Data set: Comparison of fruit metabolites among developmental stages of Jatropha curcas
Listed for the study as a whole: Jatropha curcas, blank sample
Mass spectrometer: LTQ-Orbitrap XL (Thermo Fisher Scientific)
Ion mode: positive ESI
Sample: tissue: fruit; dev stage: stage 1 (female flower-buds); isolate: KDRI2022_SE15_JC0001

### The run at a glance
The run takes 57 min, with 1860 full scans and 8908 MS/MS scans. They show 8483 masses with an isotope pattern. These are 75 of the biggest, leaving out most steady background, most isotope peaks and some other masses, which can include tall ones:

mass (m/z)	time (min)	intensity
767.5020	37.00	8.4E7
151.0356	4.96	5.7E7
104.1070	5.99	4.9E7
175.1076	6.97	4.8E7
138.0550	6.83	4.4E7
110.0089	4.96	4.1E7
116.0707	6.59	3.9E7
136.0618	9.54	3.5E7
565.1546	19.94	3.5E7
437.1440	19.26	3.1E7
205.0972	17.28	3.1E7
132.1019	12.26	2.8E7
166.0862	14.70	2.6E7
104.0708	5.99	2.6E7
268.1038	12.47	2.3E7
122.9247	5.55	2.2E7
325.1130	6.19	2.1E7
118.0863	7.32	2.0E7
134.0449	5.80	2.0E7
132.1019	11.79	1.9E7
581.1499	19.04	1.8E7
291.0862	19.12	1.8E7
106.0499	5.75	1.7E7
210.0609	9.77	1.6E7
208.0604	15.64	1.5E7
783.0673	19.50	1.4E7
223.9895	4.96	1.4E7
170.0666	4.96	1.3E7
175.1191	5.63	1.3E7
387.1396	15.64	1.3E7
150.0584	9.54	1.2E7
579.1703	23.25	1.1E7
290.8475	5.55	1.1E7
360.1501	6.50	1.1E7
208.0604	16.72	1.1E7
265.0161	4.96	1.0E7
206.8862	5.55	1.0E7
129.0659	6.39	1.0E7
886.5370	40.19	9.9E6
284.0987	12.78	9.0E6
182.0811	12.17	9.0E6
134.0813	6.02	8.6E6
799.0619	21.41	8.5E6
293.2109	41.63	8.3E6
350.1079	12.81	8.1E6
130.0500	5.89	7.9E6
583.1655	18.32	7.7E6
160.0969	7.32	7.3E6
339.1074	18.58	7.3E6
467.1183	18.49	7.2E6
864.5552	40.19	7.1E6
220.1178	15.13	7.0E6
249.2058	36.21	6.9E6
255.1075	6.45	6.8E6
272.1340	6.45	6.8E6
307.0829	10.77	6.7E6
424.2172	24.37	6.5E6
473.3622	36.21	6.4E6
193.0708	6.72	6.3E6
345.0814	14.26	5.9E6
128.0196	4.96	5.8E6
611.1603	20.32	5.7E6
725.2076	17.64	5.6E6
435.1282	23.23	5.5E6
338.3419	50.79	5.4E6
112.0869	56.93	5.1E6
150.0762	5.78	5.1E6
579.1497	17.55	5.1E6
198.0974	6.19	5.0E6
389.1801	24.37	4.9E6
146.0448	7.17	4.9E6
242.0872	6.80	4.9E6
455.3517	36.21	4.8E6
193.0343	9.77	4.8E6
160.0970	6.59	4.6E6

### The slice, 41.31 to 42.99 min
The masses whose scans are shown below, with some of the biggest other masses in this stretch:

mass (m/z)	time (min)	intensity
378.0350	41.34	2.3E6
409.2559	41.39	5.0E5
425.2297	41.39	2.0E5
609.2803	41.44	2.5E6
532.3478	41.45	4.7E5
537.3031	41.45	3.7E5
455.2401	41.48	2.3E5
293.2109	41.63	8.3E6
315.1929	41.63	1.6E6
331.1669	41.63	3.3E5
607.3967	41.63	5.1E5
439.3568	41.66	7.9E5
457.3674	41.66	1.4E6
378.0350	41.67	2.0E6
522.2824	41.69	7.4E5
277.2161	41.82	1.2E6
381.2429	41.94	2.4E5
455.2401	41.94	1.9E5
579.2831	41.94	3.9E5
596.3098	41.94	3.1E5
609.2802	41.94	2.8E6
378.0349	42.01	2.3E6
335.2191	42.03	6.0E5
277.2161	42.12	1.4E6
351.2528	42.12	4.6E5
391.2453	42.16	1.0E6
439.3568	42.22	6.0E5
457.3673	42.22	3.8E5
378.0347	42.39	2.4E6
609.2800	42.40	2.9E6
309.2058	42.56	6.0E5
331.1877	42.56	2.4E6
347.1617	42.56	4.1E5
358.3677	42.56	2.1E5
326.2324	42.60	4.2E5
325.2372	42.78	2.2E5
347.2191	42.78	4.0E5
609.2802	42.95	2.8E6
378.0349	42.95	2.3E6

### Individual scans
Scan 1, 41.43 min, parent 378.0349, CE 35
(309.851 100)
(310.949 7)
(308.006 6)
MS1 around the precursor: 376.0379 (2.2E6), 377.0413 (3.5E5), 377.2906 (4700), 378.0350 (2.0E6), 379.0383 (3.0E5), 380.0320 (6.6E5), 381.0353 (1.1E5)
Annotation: Likely inorganic or metal-containing ion. A better scan would help confirm this.

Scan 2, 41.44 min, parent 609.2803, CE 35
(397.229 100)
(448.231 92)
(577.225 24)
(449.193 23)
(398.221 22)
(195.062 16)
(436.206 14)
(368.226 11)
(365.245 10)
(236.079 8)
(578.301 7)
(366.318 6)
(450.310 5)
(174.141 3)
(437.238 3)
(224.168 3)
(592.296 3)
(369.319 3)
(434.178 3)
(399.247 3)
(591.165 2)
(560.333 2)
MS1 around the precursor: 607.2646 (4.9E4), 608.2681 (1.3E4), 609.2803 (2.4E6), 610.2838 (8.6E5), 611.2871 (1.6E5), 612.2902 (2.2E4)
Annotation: Tentatively Reserpine, COC(=O)C1C2CC3c4[nH]c5cc(OC)ccc5c4CCN3CC2CC(OC(=O)c2cc(OC)c(OC)c(OC)c2)C1OC (C33H40N2O9, [M+H]+). A better scan would help confirm this.
Peak assignments: 397.229 C27H29N2O+; 195.062 C5H11N2O6+
Possible structures for C33H40N2O9 [M+H]+ (probability): Reserpine, COC(=O)C1C2CC3c4[nH]c5cc(OC)ccc5c4CCN3CC2CC(OC(=O)c2cc(OC)c(OC)c(OC)c2)C1OC (52%); Methoserpidine, COC(=O)C1C2CC3c4[nH]c5ccc(OC)cc5c4CCN3CC2CC(OC(=O)c2cc(OC)c(OC)c(OC)c2)C1OC (19%); something else (29%)

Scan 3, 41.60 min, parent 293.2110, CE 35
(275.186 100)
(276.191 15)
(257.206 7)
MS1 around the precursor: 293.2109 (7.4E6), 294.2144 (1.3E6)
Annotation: Best ion formula, uncertain: C18H29O3+. A better scan would help confirm this. Some main peaks are unassigned, so the spectrum may be mixed.

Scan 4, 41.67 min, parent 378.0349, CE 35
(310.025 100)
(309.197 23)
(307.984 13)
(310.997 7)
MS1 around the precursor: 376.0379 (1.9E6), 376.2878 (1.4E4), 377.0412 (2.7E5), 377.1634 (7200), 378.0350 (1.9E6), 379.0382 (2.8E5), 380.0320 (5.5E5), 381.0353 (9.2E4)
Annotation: Likely inorganic or metal-containing ion. A better scan would help confirm this.

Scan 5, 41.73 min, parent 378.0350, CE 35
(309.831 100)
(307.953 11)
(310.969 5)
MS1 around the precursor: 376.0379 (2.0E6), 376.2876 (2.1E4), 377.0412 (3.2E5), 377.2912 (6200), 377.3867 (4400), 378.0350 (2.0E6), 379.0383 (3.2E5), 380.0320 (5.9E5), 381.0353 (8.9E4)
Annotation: Likely inorganic or metal-containing ion. A better scan would help confirm this.

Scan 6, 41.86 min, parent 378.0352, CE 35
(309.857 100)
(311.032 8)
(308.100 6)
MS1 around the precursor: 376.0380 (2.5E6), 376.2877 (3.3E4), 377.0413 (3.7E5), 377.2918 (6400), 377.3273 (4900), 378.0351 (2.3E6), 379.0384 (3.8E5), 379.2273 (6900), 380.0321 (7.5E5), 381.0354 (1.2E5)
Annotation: Likely inorganic or metal-containing ion. A better scan would help confirm this.

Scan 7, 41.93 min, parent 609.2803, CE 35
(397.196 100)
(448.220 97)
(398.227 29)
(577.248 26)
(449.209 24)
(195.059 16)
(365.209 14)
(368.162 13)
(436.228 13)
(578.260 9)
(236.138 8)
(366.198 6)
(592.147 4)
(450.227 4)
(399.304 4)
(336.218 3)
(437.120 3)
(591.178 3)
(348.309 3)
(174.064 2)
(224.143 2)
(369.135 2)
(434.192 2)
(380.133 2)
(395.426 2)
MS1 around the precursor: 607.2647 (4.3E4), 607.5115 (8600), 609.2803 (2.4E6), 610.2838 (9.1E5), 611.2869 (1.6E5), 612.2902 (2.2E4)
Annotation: Tentatively Reserpine, COC(=O)C1C2CC3c4[nH]c5cc(OC)ccc5c4CCN3CC2CC(OC(=O)c2cc(OC)c(OC)c(OC)c2)C1OC (C33H40N2O9, [M+H]+). A better scan would help confirm this.
Peak assignments: 436.228 C30H30NO2+; 368.162 C25H22NO2+
Possible structures for C33H40N2O9 [M+H]+ (probability): Reserpine, COC(=O)C1C2CC3c4[nH]c5cc(OC)ccc5c4CCN3CC2CC(OC(=O)c2cc(OC)c(OC)c(OC)c2)C1OC (58%); Methoserpidine, COC(=O)C1C2CC3c4[nH]c5ccc(OC)cc5c4CCN3CC2CC(OC(=O)c2cc(OC)c(OC)c(OC)c2)C1OC (6%); something else (36%)

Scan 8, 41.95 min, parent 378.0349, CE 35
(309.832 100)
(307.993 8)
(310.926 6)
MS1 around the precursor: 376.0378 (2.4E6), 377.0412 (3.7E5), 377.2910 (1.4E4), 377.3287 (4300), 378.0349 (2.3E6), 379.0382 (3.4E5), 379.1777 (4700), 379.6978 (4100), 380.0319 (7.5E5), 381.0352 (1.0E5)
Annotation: Likely inorganic or metal-containing ion. A better scan would help confirm this.

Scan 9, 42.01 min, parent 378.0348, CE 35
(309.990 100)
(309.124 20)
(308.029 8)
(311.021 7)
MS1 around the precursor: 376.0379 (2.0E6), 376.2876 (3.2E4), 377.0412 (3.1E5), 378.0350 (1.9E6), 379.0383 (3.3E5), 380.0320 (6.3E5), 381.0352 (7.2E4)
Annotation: Likely inorganic or metal-containing ion. A better scan would help confirm this.

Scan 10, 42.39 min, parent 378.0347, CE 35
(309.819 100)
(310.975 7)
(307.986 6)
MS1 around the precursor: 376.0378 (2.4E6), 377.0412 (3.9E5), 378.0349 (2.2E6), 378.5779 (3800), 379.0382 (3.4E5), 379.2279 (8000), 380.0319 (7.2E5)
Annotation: Likely inorganic or metal-containing ion. A better scan would help confirm this.

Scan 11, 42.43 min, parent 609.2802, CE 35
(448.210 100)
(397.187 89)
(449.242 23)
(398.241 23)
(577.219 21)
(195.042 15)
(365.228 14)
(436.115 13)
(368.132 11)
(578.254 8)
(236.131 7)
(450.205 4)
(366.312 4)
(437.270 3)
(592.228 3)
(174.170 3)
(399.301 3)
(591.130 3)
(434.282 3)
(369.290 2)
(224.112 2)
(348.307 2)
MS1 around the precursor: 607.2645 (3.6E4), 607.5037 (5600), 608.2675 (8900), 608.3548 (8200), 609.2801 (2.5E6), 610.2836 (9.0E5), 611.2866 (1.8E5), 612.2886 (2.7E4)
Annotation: Tentatively Reserpine, COC(=O)C1C2CC3c4[nH]c5cc(OC)ccc5c4CCN3CC2CC(OC(=O)c2cc(OC)c(OC)c(OC)c2)C1OC (C33H40N2O9, [M+H]+). A better scan would help confirm this.
Peak assignments: 450.205 C30H28NO3+; 449.242 C27H33N2O4+ (loss of C6H8O5); 448.210 C27H30NO5+ (loss of C6H11NO4); 397.187 C20H29O8+; 368.132 C17H22NO8+; 195.042 C8H7N2O4+
Possible structures for C33H40N2O9 [M+H]+ (probability): Reserpine, COC(=O)C1C2CC3c4[nH]c5cc(OC)ccc5c4CCN3CC2CC(OC(=O)c2cc(OC)c(OC)c(OC)c2)C1OC (58%); Methoserpidine, COC(=O)C1C2CC3c4[nH]c5ccc(OC)cc5c4CCN3CC2CC(OC(=O)c2cc(OC)c(OC)c(OC)c2)C1OC (3%); something else (39%)

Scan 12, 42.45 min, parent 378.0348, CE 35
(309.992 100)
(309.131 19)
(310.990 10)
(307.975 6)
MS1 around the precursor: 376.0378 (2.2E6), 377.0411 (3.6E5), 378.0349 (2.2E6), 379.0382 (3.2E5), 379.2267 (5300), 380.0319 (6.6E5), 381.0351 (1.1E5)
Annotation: Likely inorganic or metal-containing ion. A better scan would help confirm this.

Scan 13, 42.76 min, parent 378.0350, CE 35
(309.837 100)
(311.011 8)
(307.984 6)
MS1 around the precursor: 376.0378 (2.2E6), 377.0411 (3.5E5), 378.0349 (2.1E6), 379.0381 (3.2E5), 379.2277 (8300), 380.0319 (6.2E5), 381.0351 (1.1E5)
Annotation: Likely inorganic or metal-containing ion. A better scan would help confirm this.

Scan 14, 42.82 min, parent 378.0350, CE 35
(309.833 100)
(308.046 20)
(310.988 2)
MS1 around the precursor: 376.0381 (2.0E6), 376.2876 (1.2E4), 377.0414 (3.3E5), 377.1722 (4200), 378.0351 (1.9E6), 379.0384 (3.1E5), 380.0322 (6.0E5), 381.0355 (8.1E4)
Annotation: Likely inorganic or metal-containing ion. A better scan would help confirm this.

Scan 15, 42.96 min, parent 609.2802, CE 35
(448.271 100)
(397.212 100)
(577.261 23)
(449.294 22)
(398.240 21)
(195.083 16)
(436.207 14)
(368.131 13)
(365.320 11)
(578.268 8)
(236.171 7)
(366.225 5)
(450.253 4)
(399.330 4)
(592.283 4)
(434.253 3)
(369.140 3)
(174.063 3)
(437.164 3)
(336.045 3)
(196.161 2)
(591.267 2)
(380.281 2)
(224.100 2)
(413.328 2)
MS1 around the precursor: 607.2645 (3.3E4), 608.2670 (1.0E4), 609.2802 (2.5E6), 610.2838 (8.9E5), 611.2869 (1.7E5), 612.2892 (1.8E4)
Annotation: Best ion formula, uncertain: C33H41N2O9+.

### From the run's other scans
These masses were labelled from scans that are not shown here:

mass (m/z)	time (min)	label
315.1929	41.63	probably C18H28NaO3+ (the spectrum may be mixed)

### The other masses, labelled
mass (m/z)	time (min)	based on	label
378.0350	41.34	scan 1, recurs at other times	probably an inorganic or metal-containing ion (perhaps background, or a peak's tail)
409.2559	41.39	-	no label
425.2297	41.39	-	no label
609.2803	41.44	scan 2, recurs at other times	tentatively Reserpine, C33H40N2O9 [M+H]+, often an added standard (perhaps background, or a peak's tail)
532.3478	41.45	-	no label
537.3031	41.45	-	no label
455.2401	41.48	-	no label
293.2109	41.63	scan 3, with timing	probably [M+H]+ of the molecule that gives 315.1929 (C18H28O3)
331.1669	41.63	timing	probably [M+K]+ of the molecule that gives 315.1929 (C18H28O3)
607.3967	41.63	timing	probably [2M+Na]+ of the molecule that gives 315.1929 (C18H28O3)
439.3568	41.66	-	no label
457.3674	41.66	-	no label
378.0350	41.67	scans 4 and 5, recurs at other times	probably an inorganic or metal-containing ion (perhaps background, or a peak's tail)
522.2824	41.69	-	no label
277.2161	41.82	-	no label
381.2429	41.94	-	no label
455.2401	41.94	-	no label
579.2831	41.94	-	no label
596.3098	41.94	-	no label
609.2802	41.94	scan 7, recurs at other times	tentatively Reserpine, C33H40N2O9 [M+H]+, often an added standard (perhaps background, or a peak's tail)
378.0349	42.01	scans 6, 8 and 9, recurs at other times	probably an inorganic or metal-containing ion (perhaps background, or a peak's tail)
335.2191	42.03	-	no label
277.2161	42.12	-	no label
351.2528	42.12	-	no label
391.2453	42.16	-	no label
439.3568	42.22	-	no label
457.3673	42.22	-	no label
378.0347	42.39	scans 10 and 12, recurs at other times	probably an inorganic or metal-containing ion (perhaps background, or a peak's tail)
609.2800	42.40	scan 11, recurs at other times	tentatively Reserpine, C33H40N2O9 [M+H]+, often an added standard (perhaps background, or a peak's tail)
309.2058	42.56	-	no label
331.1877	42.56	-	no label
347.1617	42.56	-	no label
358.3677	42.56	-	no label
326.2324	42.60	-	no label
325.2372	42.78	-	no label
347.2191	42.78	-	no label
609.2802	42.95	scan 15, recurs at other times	tentatively C33H41N2O9+ (perhaps background, or a peak's tail)
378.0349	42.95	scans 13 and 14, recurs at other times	probably an inorganic or metal-containing ion (perhaps background, or a peak's tail)

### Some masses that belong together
- At 41.63 min, 4 masses probably come from one molecule, C18H28O3: 315.1929 [M+Na]+, 293.2109 [M+H]+, 331.1669 [M+K]+ and 607.3967 [2M+Na]+.